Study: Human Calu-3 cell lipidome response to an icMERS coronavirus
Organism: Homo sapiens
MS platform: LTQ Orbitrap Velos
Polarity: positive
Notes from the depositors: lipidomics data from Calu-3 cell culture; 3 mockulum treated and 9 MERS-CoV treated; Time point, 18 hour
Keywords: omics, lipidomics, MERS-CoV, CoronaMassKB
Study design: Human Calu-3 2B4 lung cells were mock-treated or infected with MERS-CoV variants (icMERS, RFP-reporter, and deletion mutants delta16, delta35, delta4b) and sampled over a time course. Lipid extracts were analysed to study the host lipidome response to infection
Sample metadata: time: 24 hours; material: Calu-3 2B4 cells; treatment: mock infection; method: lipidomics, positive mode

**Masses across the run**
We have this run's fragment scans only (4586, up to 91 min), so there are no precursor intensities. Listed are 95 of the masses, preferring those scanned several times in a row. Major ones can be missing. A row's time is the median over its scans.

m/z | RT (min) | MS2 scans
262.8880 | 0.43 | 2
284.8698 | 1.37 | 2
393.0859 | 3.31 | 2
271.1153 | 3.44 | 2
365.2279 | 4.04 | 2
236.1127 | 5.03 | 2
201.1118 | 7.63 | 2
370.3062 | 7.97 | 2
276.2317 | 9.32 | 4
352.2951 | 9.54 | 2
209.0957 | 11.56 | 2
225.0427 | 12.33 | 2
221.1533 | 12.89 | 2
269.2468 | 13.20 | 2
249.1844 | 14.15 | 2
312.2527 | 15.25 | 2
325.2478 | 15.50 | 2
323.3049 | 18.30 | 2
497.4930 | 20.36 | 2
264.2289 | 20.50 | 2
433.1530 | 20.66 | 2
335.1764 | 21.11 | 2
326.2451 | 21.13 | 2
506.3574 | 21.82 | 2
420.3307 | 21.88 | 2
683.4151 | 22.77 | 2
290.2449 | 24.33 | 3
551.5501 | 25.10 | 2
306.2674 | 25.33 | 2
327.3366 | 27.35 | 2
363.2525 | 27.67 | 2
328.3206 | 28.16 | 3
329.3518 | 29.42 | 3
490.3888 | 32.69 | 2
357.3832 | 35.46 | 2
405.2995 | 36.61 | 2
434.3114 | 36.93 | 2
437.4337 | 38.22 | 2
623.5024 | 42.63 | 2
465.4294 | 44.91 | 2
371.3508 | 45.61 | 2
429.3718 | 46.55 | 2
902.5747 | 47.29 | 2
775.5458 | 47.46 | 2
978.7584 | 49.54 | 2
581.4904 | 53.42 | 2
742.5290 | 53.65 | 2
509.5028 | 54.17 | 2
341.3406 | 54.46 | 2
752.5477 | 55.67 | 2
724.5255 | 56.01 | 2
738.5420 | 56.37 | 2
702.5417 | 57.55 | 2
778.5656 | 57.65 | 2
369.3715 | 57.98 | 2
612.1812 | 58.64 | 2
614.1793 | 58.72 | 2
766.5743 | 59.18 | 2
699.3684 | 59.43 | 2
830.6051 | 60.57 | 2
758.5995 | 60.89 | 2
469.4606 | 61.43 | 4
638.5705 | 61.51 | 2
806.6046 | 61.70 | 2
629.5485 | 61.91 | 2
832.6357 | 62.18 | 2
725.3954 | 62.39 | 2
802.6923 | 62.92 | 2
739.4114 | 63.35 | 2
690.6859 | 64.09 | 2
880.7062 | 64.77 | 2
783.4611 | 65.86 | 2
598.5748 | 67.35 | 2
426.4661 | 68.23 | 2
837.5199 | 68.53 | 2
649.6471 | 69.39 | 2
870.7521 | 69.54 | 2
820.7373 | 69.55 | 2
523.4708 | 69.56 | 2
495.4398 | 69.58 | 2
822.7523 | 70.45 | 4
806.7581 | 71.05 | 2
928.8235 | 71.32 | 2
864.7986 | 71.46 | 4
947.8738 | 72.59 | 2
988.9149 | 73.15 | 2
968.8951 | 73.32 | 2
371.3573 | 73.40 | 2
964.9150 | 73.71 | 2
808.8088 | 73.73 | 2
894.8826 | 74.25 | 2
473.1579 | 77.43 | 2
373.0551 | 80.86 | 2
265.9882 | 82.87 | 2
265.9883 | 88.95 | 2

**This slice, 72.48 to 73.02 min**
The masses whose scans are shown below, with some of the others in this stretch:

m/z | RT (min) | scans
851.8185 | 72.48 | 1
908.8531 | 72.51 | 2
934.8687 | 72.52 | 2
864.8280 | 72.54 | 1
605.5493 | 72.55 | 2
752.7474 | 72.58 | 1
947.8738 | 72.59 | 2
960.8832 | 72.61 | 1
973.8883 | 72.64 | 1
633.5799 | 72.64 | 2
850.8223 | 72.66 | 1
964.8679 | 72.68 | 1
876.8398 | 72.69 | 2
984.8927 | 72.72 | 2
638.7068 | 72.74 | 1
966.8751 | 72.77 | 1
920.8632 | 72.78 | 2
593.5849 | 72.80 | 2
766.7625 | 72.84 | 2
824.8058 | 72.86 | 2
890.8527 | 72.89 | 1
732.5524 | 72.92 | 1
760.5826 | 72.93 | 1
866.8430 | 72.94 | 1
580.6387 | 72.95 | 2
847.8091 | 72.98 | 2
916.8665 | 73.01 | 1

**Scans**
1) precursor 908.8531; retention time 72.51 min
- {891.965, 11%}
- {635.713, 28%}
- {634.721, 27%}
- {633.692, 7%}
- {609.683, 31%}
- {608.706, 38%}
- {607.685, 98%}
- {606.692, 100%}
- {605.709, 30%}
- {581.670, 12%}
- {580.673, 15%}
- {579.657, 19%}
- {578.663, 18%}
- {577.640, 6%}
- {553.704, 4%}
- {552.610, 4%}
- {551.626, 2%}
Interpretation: Tentative composition C57H112NO6+. What was isolated is the M+2 isotope of that ion.

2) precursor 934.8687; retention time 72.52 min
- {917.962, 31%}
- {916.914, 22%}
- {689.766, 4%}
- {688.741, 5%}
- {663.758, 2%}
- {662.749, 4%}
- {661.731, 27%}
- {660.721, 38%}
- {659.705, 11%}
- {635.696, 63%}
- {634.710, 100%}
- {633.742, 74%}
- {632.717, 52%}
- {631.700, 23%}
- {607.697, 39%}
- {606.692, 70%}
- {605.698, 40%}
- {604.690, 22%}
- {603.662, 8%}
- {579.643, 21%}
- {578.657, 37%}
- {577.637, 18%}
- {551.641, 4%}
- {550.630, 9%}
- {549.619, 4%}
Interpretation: Tentative composition C59H114NO6+. What was isolated is the M+2 isotope of that ion.

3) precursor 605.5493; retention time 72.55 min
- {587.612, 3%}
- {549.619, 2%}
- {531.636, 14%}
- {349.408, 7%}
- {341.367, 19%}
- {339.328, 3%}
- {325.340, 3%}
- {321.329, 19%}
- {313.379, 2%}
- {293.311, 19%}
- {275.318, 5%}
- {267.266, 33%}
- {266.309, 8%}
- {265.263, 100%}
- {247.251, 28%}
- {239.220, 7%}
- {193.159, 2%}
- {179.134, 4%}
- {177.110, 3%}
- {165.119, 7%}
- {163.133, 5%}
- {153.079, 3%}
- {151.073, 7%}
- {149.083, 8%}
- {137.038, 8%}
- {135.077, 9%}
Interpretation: Ion formula C39H73O4+; adduct and structure open. A better scan would help confirm this. Much of the strong signal is not assigned to this ion.

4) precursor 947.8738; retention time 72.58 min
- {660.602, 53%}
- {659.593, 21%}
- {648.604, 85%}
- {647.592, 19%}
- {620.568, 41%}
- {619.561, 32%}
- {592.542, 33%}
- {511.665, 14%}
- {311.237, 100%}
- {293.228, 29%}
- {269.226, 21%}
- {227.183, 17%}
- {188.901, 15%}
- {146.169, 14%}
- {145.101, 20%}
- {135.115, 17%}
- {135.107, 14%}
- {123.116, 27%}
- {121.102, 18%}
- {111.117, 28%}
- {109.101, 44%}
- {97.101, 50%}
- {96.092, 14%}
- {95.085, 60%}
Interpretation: Tentative composition C59H115N2O6+. Another ion of the same compound would help confirm this.
Annotated peaks:
- 95.085 = C7H11+
- 97.101 = C7H13+
- 109.101 = C8H13+
- 111.117 = C8H15+
- 123.116 = C9H15+
- 145.101 = C11H13+
- 269.226 = C20H29+
- 311.237 = C22H31O+
- 619.561 = C35H75N2O6+
- 647.592 = C37H79N2O6+
- 659.593 = C38H79N2O6+

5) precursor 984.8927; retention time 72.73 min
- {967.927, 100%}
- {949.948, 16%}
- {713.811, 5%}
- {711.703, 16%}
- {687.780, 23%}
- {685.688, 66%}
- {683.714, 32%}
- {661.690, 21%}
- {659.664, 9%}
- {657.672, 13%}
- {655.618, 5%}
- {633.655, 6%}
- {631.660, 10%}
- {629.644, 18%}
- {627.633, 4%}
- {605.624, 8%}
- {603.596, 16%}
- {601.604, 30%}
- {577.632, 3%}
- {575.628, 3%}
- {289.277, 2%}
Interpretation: Tentative composition C63H118NO6+.

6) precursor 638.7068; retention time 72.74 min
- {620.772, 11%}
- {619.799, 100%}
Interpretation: Reads as inorganic or metal-containing ion.

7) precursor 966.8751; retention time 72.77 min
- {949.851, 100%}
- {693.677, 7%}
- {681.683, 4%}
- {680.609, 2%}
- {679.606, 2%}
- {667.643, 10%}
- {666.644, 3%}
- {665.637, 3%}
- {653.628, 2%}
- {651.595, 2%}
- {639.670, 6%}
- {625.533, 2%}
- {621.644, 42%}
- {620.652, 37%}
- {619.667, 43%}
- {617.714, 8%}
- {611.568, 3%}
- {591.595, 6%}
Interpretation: Tentative composition C63H114NO5+. What was isolated is the M+2 isotope of that ion.

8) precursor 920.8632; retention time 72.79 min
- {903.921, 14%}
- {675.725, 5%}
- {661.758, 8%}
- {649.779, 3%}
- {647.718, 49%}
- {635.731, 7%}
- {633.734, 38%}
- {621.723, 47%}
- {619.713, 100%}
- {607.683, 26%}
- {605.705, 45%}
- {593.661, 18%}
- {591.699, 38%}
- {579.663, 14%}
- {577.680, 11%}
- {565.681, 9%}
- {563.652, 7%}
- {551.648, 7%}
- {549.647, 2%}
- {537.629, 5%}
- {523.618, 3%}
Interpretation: Tentative composition C58H114NO6+.

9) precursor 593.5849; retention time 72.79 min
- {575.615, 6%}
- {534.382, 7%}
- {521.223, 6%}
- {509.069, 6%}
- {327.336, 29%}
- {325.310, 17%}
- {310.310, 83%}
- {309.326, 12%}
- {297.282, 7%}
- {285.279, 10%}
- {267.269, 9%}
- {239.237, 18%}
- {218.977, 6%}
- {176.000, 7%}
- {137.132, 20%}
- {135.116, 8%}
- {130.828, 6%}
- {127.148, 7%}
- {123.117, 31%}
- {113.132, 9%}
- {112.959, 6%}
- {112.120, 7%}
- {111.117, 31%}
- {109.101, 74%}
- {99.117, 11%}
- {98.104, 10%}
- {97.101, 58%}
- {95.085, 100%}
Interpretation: Low-mass fragments fit 137.132 C10H17+, 135.116 C10H15+, 127.148 C9H19+, 123.117 C9H15+, 113.132 C8H17+, 111.117 C8H15+, 109.101 C8H13+, 99.117 C7H15+, 97.101 C7H13+, 95.085 C7H11+.

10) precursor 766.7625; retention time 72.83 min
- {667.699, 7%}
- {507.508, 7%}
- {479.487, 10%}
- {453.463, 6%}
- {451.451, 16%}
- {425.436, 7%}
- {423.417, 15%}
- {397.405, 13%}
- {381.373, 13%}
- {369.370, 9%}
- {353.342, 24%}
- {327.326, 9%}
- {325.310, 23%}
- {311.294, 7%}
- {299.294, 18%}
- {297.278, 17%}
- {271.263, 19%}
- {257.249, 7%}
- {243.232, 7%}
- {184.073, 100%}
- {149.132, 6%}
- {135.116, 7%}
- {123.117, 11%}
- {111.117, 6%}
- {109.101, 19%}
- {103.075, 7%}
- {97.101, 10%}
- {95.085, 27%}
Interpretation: Low-mass fragments fit 149.132 C11H17+, 135.116 C10H15+, 123.117 C9H15+, 111.117 C8H15+, 109.101 C8H13+, 103.075 C5H11O2+, 97.101 C7H13+, 95.085 C7H11+.

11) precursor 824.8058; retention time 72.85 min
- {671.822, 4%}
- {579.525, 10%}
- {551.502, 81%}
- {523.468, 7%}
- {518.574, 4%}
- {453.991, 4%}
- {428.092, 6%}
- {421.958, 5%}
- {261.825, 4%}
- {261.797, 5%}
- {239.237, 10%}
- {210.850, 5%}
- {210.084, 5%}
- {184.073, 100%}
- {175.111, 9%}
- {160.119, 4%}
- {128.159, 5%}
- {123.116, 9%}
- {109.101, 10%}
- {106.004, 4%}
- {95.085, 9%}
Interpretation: Low-mass fragments fit 123.116 C9H15+, 109.101 C8H13+, 95.085 C7H11+.

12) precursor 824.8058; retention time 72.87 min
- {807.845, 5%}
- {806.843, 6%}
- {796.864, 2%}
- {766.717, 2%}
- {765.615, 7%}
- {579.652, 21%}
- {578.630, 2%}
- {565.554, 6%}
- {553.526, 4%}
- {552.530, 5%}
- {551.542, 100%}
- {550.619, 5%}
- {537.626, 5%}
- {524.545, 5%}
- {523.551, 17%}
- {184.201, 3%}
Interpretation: Tentative composition C52H106NO5+.
Annotated peaks:
- 551.542 = C36H71O3+
- 565.554 = C37H73O3+

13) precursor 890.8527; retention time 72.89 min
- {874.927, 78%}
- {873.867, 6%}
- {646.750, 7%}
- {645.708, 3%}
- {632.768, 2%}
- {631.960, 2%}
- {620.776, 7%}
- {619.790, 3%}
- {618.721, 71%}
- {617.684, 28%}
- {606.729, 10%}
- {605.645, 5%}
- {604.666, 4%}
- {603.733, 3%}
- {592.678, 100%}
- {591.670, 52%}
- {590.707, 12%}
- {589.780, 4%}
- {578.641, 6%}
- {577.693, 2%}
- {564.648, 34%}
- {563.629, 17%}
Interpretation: Tentative composition C57H112NO5+.

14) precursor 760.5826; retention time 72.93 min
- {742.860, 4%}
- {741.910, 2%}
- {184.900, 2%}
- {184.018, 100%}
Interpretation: Ion formula C42H83NO8P+; adduct and structure open. A better scan would help confirm this. Much of the strong signal is not assigned to this ion.

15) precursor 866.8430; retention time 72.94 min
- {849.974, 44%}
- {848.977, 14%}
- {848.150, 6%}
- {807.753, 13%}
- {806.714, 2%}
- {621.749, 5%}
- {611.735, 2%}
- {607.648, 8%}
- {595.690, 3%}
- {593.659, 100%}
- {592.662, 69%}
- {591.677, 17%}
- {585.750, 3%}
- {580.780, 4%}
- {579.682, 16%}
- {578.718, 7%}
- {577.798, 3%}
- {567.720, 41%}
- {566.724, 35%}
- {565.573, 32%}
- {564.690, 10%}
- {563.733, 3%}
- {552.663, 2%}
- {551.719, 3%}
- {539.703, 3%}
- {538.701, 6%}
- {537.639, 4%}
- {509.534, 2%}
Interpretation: Tentative composition C55H110NO5+. What was isolated is the M+2 isotope of that ion.

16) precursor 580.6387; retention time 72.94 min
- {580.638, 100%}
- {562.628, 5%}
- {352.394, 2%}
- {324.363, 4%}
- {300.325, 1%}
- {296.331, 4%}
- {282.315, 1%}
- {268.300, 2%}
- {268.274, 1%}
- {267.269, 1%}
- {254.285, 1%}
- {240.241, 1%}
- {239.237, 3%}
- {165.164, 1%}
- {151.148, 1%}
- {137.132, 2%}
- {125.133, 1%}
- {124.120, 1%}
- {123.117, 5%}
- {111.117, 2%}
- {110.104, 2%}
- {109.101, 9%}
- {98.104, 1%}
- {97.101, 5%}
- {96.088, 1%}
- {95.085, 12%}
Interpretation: Likely formula C39H81NO ([M+H]+, ion C39H82NO+).
Annotated peaks:
- 95.085 = C7H11+
- 97.101 = C7H13+
- 109.101 = C8H13+
- 111.117 = C8H15+
- 123.117 = C9H15+
- 125.133 = C9H17+
- 137.132 = C10H17+
- 151.148 = C11H19+
- 165.164 = C12H21+
- 239.237 = C16H31O+
- 254.285 = C17H36N+
- 267.269 = C18H35O+
- 268.300 = C18H38N+
- 282.315 = C19H40N+
- 296.331 = C20H42N+
- 300.325 = C19H42NO+
- 324.363 = C22H46N+
- 352.394 = C24H50N+
- 562.628 = C39H80N+ (H2O lost)
- 580.638 = C39H82NO+ (precursor)

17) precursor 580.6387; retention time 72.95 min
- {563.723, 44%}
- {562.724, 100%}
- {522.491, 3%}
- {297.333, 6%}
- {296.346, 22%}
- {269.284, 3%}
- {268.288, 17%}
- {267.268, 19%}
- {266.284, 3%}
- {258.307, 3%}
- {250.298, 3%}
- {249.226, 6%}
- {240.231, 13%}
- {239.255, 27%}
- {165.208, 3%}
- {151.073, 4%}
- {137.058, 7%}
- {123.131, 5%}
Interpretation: Ion formula C39H82NO+; adduct and structure open. A better scan would help confirm this.

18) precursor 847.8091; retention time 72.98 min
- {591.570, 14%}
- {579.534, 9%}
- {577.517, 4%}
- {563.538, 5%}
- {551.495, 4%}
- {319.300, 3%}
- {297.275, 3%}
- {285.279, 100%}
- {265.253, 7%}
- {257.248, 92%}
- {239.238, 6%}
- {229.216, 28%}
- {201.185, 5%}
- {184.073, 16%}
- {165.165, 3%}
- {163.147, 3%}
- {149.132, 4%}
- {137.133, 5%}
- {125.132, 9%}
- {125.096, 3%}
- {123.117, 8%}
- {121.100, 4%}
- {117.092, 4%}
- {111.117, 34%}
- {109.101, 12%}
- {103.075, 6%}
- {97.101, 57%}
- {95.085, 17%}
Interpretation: Tentative composition C55H107O5+.
Annotated peaks:
- 95.085 = C7H11+
- 97.101 = C7H13+
- 103.075 = C5H11O2+
- 109.101 = C8H13+
- 111.117 = C8H15+
- 123.117 = C9H15+
- 125.132 = C9H17+
- 137.133 = C10H17+
- 201.185 = C12H25O2+
- 229.216 = C14H29O2+
- 239.238 = C16H31O+
- 257.248 = C16H33O2+
- 265.253 = C18H33O+
- 285.279 = C18H37O2+
- 563.538 = C37H71O3+
- 579.534 = C37H71O4+
- 591.570 = C39H75O3+

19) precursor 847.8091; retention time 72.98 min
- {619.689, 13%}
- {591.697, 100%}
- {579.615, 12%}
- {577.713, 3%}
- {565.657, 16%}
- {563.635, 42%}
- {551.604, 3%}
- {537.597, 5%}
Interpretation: Tentative composition C55H107O5+. A better scan would help confirm this.

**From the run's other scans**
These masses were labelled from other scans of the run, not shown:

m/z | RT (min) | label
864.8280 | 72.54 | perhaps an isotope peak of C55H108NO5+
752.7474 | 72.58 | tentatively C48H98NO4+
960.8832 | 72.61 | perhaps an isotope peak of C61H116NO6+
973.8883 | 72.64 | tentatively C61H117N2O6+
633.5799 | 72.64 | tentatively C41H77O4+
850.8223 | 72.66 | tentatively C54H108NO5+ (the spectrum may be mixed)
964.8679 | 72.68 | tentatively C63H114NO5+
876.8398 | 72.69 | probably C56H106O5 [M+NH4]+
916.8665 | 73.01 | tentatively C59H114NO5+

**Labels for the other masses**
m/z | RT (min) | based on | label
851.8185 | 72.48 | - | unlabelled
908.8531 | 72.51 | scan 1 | perhaps an isotope peak of C57H112NO6+
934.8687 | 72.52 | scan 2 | perhaps an isotope peak of C59H114NO6+
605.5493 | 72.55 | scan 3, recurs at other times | probably C39H73O4+ (the spectrum may be mixed) (perhaps background, or a peak's tail)
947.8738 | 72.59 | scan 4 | tentatively C59H115N2O6+
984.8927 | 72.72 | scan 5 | tentatively C63H118NO6+
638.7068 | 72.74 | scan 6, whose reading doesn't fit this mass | unlabelled
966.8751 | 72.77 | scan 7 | perhaps an isotope peak of C63H114NO5+
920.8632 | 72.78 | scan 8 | tentatively C58H114NO6+
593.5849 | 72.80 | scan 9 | unlabelled
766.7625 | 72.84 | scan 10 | unlabelled
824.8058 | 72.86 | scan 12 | tentatively C52H106NO5+
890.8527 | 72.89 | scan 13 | tentatively C57H112NO5+
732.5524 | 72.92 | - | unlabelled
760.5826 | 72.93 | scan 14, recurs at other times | probably C42H83NO8P+ (the spectrum may be mixed) (perhaps background, or a peak's tail)
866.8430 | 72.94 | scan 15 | perhaps an isotope peak of C55H110NO5+
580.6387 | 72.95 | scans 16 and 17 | probably C39H81NO [M+H]+
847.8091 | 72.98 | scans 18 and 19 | tentatively C55H107O5+